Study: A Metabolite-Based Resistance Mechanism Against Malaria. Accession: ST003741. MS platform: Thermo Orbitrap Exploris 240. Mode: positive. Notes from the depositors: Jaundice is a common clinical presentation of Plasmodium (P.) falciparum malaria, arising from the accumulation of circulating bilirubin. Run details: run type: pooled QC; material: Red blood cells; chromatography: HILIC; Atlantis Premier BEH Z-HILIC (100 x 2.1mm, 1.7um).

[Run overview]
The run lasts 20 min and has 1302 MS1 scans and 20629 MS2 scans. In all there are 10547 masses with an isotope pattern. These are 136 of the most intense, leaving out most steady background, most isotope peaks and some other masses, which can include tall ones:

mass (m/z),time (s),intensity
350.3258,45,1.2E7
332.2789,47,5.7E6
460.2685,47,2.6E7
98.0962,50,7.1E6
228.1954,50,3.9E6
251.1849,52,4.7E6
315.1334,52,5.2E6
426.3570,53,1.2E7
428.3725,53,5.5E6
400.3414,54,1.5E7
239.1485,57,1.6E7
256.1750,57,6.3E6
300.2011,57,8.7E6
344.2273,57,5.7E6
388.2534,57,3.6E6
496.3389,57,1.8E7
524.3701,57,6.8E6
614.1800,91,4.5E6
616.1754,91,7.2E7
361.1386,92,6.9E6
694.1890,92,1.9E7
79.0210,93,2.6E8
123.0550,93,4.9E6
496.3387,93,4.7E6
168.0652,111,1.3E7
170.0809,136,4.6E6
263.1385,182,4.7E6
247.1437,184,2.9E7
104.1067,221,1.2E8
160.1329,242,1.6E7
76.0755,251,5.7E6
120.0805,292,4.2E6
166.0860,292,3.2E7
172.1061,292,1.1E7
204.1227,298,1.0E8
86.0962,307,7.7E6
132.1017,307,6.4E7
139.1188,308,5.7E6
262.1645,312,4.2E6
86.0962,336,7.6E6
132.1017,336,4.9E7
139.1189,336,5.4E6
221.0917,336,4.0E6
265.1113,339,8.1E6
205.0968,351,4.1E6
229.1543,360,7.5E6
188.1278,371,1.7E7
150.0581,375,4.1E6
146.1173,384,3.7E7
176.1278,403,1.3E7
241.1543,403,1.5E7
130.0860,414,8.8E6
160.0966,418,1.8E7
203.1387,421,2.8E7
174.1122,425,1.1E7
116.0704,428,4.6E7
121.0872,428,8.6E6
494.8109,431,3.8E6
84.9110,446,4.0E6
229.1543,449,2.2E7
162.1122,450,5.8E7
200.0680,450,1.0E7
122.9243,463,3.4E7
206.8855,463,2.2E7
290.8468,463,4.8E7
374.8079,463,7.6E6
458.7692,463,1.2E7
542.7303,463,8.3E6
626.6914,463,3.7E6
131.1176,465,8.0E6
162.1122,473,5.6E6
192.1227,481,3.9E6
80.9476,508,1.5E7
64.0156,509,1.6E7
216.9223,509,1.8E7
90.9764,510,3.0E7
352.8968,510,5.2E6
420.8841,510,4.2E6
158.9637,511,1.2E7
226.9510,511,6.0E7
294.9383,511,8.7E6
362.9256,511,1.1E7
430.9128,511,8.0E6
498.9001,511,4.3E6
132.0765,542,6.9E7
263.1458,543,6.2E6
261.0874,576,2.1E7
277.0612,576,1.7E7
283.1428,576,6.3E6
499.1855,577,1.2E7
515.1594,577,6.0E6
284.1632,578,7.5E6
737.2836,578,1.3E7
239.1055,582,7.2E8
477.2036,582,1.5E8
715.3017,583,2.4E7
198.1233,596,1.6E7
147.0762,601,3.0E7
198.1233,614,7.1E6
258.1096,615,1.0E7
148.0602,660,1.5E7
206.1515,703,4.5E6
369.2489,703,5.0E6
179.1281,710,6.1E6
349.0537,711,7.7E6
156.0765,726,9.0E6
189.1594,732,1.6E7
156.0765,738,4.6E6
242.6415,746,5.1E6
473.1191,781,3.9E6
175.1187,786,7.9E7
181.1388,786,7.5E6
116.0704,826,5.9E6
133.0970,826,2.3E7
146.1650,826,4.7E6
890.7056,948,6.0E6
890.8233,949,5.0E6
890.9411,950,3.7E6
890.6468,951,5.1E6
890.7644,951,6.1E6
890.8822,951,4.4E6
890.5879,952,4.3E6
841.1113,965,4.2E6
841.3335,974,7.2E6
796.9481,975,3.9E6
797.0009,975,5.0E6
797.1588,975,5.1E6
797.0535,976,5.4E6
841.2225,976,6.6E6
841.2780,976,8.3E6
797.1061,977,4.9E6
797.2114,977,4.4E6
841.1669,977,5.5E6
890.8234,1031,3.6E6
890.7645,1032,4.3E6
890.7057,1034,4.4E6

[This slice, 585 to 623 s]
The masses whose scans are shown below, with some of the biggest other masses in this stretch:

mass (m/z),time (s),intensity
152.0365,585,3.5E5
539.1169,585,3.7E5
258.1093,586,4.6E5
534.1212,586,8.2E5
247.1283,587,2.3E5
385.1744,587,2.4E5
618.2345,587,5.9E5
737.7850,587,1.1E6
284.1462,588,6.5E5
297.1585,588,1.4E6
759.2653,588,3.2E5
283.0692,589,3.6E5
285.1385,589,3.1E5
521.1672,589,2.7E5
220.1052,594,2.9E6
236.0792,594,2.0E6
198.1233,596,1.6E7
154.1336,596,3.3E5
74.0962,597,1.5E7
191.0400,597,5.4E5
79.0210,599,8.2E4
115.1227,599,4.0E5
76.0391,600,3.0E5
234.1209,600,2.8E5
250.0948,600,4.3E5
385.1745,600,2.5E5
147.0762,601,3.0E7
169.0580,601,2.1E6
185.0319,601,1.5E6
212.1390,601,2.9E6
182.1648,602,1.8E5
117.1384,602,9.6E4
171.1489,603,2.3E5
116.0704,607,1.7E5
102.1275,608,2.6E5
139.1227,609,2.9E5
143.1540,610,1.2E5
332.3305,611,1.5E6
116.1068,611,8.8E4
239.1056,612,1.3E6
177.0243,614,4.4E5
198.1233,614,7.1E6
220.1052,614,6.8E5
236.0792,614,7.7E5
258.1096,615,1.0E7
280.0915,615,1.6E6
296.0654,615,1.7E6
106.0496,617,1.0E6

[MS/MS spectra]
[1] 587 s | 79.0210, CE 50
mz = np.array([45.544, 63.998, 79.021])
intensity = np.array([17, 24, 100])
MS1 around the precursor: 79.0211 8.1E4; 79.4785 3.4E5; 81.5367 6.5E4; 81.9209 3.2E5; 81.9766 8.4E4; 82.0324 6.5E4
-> [M+H]+ of C2H6OS, probably Dimethyl sulfoxide, C[S+](C)[O-]. This scan alone may not settle the call. The spectrum may be mixed.
Possible structures for C2H6OS [M+H]+ (probability):
Dimethyl sulfoxide, C[S+](C)[O-]: 84%
other: 16%

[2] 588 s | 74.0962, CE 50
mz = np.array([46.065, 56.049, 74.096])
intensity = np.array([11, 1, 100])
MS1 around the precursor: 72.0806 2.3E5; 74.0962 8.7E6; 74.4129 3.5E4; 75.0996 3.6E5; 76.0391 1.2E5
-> The ion is C4H12N+. Likely class: Organonitrogen compounds.
Peak assignments:
m/z 46.065 C2H8N+ loss of C2H4
m/z 74.096 C4H12N+ (precursor)

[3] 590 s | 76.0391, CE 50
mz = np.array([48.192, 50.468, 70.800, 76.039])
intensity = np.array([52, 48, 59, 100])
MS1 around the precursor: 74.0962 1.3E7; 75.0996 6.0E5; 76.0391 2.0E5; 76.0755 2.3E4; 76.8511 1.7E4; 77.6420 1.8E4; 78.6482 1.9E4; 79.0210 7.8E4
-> Ion formula probably C2H6NO2+. This scan alone may not settle the call.

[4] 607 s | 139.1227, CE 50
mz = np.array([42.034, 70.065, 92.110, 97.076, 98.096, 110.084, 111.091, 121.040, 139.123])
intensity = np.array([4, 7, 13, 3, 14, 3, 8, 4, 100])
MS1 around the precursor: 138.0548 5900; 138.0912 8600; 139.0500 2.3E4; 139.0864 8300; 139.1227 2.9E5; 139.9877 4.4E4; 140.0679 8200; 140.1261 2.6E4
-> The ion is C8H15N2+.
Peak assignments:
m/z 42.034 C2H4N+ loss of C6H11N
m/z 70.065 C4H8N+ loss of C4H7N
m/z 97.076 C5H9N2+ loss of C3H6
m/z 98.096 C6H12N+ loss of C2H3N
m/z 111.091 C6H11N2+ loss of C2H4
m/z 139.123 C8H15N2+ (precursor)

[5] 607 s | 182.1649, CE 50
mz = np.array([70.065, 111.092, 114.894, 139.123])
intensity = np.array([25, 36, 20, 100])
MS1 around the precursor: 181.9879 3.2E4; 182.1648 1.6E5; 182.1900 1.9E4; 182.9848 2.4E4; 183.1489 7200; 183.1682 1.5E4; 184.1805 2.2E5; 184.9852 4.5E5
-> The ion is C10H20N3+.
Peak assignments:
m/z 70.065 C4H8N+
m/z 111.092 C6H11N2+ loss of C4H9N
m/z 139.123 C8H15N2+ loss of C2H5N

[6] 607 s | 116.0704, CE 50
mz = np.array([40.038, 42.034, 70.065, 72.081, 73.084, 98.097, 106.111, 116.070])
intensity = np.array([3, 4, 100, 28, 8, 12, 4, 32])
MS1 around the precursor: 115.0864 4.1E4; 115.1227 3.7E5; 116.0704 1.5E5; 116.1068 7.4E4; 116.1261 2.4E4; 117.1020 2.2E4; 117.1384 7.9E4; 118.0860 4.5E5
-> [M+H]+ of C5H9NO2: Proline, O=C(O)C1CCCN1. Likely class: Carboxylic acids and derivatives.
Peak assignments:
m/z 70.065 C4H8N+ pyrrolinium (proline/pyrrolidine immonium)
m/z 72.081 C4H10N+ loss of CO2
m/z 116.070 C5H10NO2+ (precursor)
Possible structures for C5H9NO2 [M+H]+ (probability):
Proline, O=C(O)C1CCCN1: 94%
other: 6%

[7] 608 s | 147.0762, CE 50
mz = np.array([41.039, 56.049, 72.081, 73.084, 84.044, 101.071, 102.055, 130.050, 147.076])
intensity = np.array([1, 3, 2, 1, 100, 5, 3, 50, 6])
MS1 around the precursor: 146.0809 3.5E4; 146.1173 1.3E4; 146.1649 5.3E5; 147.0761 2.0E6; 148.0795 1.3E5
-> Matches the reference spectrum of Glutamine. Formula C5H10N2O3, ion [M+H]+, structure N=C(O)CCC(N)C(=O)O. Compound class: Organic acids and derivatives > Carboxylic acids and derivatives.
Peak assignments:
m/z 56.049 C3H6N+ loss of C2H5NO3
m/z 84.044 C4H6NO+ loss of CH5NO2
m/z 101.071 C4H9N2O+ loss of CH2O2
m/z 102.055 C4H8NO2+ loss of CH3NO
m/z 130.050 C5H8NO3+ loss of NH3
m/z 147.076 C5H11N2O3+ (precursor)

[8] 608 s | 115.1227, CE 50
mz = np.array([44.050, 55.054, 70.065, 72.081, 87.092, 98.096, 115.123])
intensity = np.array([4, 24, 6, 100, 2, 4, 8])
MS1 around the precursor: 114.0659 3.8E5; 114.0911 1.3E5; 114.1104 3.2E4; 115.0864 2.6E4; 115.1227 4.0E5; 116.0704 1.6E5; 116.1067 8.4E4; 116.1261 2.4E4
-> Likely formula C6H14N2 ([M+H]+, ion C6H15N2+).
Peak assignments:
m/z 55.054 C4H7+ loss of C2H8N2
m/z 70.065 C4H8N+ loss of C2H7N
m/z 72.081 C4H10N+ loss of C2H5N
m/z 98.096 C6H12N+ loss of NH3
m/z 115.123 C6H15N2+ (precursor)
Possible structures for C6H14N2 [M+H]+ (probability):
2,4,5-trimethylimidazolidine, CC1NC(C)C(C)N1: 5%
2-methyl-1,3-diazepane, CC1NCCCCN1: 4%
N'-ethenylbutane-1,4-diamine, C=CNCCCCN: 4%
2-(aziridin-1-yl)-2-methylpropan-1-amine, CC(C)(CN)N1CC1: 3%
other: 84%

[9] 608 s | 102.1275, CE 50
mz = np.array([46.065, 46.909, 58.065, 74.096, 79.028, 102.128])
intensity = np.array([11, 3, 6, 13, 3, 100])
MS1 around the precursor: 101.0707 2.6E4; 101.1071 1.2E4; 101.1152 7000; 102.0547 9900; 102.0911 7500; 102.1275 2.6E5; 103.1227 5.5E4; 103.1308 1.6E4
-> The ion is C6H16N+. Likely class: Organonitrogen compounds.
Peak assignments:
m/z 46.065 C2H8N+ loss of C4H8
m/z 58.065 C3H8N+ loss of C3H8
m/z 74.096 C4H12N+ loss of C2H4
m/z 102.128 C6H16N+ (precursor)

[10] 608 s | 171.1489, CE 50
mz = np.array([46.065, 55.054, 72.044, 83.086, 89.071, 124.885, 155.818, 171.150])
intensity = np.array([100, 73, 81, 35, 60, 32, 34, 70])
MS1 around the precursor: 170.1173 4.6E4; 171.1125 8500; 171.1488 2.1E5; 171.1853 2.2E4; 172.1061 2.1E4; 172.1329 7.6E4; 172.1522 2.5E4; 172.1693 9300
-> [M+H]+ of C9H18N2O: 3-Cyclohexyl-1,1-dimethylurea, CN(C)C(=O)NC1CCCCC1. Likely class: Organic carbonic acids and derivatives.
Peak assignments:
m/z 46.065 C2H8N+
m/z 55.054 C4H7+
m/z 72.044 C3H6NO+ loss of C6H13N
m/z 83.086 C6H11+ (piece *C1CCCCC1)
m/z 89.071 C3H9N2O+ loss of C6H10
m/z 171.150 C9H19N2O+ (precursor)
Possible structures for C9H18N2O [M+H]+ (probability):
3-Cyclohexyl-1,1-dimethylurea, CN(C)C(=O)NC1CCCCC1: 91%
other: 9%

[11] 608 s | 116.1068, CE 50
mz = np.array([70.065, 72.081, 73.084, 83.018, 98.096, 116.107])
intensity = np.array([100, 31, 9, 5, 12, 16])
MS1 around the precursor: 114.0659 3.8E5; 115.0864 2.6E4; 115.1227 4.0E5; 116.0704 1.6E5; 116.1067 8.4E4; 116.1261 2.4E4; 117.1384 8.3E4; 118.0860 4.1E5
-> The ion is C6H14NO+.
Peak assignments:
m/z 70.065 C4H8N+ loss of C2H6O
m/z 72.081 C4H10N+ loss of C2H4O
m/z 98.096 C6H12N+ loss of H2O
m/z 116.107 C6H14NO+ (precursor)

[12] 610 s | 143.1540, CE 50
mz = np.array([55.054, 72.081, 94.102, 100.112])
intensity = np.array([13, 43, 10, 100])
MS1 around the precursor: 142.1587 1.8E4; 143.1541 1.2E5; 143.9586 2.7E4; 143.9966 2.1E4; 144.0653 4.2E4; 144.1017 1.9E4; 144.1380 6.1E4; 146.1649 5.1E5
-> The ion is C8H19N2+.
Peak assignments:
m/z 55.054 C4H7+ loss of C4H12N2
m/z 72.081 C4H10N+ loss of C4H9N
m/z 100.112 C6H14N+ loss of C2H5N

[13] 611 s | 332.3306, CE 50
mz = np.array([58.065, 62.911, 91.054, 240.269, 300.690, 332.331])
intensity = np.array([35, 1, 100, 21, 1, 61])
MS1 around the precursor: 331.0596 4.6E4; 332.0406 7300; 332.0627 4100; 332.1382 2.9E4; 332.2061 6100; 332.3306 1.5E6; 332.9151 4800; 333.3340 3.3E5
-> The ion is C23H42N+. Likely class: Benzene and substituted derivatives.
Peak assignments:
m/z 58.065 C3H8N+
m/z 91.054 C7H7+
m/z 240.269 C16H34N+ loss of C7H8
m/z 332.331 C23H42N+ (precursor)

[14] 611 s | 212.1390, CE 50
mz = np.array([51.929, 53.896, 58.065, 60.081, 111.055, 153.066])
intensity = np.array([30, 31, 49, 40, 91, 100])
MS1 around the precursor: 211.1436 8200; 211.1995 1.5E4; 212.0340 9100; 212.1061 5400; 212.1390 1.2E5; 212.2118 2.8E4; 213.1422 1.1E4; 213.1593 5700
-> The ion is C10H18N3O2+.
Peak assignments:
m/z 58.065 C3H8N+
m/z 60.081 C3H10N+
m/z 111.055 C5H7N2O+
m/z 153.066 C7H9N2O2+ loss of C3H9N

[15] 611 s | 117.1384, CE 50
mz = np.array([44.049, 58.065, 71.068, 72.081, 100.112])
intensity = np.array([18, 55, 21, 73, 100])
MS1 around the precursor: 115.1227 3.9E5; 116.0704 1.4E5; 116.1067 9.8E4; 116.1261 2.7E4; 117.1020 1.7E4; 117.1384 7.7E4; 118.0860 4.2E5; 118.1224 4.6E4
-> Likely formula C6H16N2 ([M+H]+, ion C6H17N2+). Likely class: Organonitrogen compounds.
Peak assignments:
m/z 44.049 C2H6N+ loss of C4H11N
m/z 58.065 C3H8N+ loss of C3H9N
m/z 72.081 C4H10N+ loss of C2H7N
m/z 100.112 C6H14N+ loss of NH3

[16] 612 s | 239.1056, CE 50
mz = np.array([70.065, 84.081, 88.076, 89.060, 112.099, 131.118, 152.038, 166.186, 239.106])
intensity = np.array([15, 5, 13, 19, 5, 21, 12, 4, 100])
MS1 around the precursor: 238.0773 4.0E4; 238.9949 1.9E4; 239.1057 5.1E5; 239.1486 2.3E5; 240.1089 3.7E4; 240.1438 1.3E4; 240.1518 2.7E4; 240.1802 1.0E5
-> C8H18N2O4S, [M+H]+: 4-(2-Hydroxyethyl)-1-piperazineethanesulfonic acid or an isomer (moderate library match). O=S(=O)([O-])CCN1CC[NH+](CCO)CC1. Class: Organoheterocyclic compounds > Diazinanes.
Peak assignments:
m/z 70.065 C4H8N+
m/z 84.081 C5H10N+
m/z 88.076 C4H10NO+
m/z 131.118 C6H15N2O+
m/z 152.038 C4H10NO3S+ loss of C4H9NO
m/z 239.106 C8H19N2O4S+ (precursor)

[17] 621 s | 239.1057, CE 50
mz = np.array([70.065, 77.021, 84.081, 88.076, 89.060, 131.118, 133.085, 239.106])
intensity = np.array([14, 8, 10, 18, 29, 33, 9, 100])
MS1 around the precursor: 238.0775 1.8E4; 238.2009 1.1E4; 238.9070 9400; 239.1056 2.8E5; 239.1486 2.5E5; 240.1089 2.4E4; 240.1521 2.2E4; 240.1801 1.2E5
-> [M+H]+ of C8H18N2O4S, probably 4-(2-Hydroxyethyl)-1-piperazineethanesulfonic acid, O=S(=O)(O)CCN1CCN(CCO)CC1. Likely class: Diazinanes.
Peak assignments:
m/z 70.065 C4H8N+
m/z 84.081 C5H10N+
m/z 88.076 C4H10NO+
m/z 89.060 C4H9O2+
m/z 131.118 C6H15N2O+ (piece *N1CCN(CCO)CC1)
m/z 133.085 C6H13O3+
m/z 239.106 C8H19N2O4S+ (precursor)
Possible structures for C8H18N2O4S [M+H]+ (probability):
4-(2-Hydroxyethyl)-1-piperazineethanesulfonic acid, O=S(=O)(O)CCN1CCN(CCO)CC1: 83%
other: 17%

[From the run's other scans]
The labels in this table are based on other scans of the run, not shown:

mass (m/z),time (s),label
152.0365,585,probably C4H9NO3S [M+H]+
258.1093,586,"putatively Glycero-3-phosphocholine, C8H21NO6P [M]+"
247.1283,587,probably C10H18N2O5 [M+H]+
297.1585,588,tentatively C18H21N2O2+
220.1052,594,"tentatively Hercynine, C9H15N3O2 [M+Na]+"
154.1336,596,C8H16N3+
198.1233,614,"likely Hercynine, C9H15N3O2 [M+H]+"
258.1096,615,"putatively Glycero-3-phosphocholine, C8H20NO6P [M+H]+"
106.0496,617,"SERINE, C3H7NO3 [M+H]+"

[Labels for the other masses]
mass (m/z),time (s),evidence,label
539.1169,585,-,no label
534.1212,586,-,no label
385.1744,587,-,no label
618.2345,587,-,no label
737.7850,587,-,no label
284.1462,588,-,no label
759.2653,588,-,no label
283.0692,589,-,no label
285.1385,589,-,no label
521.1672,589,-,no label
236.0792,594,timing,probably [M+K]+ of the molecule that gives 220.1052 (tentatively Hercynine)
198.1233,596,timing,probably [M+H]+ of the molecule that gives 220.1052 (tentatively Hercynine)
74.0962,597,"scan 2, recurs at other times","C4H12N+ (perhaps background, or a peak's tail)"
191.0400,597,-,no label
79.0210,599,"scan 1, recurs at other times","likely Dimethyl sulfoxide, C2H6OS [M+H]+ (the spectrum may be mixed), usually a lab contaminant (perhaps background, or a peak's tail)"
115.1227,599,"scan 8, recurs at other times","probably C6H14N2 [M+H]+ (perhaps background, or a peak's tail)"
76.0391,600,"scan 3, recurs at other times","tentatively C2H6NO2+ (perhaps background, or a peak's tail)"
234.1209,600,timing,probably [M+Na]+ of the molecule that gives 212.1390 (C10H17N3O2)
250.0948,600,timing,probably [M+K]+ of the molecule that gives 212.1390 (C10H17N3O2)
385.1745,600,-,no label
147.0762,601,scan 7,"putatively Glutamine, C5H10N2O3 [M+H]+"
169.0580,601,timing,probably [M+Na]+ of the molecule that gives 147.0762 (putatively Glutamine)
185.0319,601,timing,probably [M+K]+ of the molecule that gives 147.0762 (putatively Glutamine)
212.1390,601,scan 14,"C10H18N3O2+, which with 234.1209 and 250.0948 fits [M+H]+ of C10H17N3O2"
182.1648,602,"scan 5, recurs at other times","C10H20N3+ (perhaps background, or a peak's tail)"
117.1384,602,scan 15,probably C6H16N2 [M+H]+
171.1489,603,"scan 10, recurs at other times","3-Cyclohexyl-1,1-dimethylurea, C9H18N2O [M+H]+ (perhaps background, or a peak's tail)"
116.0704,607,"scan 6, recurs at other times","Proline, C5H9NO2 [M+H]+ (perhaps background, or a peak's tail)"
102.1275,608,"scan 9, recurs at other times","C6H16N+ (perhaps background, or a peak's tail)"
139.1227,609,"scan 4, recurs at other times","C8H15N2+ (perhaps background, or a peak's tail)"
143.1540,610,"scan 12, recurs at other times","C8H19N2+ (perhaps background, or a peak's tail)"
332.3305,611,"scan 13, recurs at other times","C23H42N+ (perhaps background, or a peak's tail)"
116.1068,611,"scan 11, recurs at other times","C6H14NO+ (perhaps background, or a peak's tail)"
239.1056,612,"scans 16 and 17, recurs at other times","likely 4-(2-Hydroxyethyl)-1-piperazineethanesulfonic acid, C8H18N2O4S [M+H]+, usually a lab contaminant (perhaps background, or a peak's tail)"
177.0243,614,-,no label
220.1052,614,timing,probably [M+Na]+ of the molecule that gives 198.1233 (likely Hercynine)
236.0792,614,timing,probably [M+K]+ of the molecule that gives 198.1233 (likely Hercynine)
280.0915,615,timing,probably [M+Na]+ of the molecule that gives 258.1096 (putatively Glycero-3-phosphocholine)
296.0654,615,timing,probably [M+K]+ of the molecule that gives 258.1096 (putatively Glycero-3-phosphocholine)

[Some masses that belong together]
- At 594 s, 3 masses probably come from one molecule, tentatively Hercynine (C9H15N3O2): 220.1052 [M+Na]+, 198.1233 [M+H]+ and 236.0792 [M+K]+.
- At 601 s, 3 masses probably come from one molecule, putatively Glutamine (C5H10N2O3): 147.0762 [M+H]+, 169.0580 [M+Na]+ and 185.0319 [M+K]+.
- At 601 s, 3 masses probably come from one molecule, C10H17N3O2: 212.1390 [M+H]+, 234.1209 [M+Na]+ and 250.0948 [M+K]+.
- At 614 s, 3 masses probably come from one molecule, likely Hercynine (C9H15N3O2): 198.1233 [M+H]+, 220.1052 [M+Na]+ and 236.0792 [M+K]+.
- At 615 s, 3 masses probably come from one molecule, putatively Glycero-3-phosphocholine (C8H20NO6P): 258.1096 [M+H]+, 280.0915 [M+Na]+ and 296.0654 [M+K]+.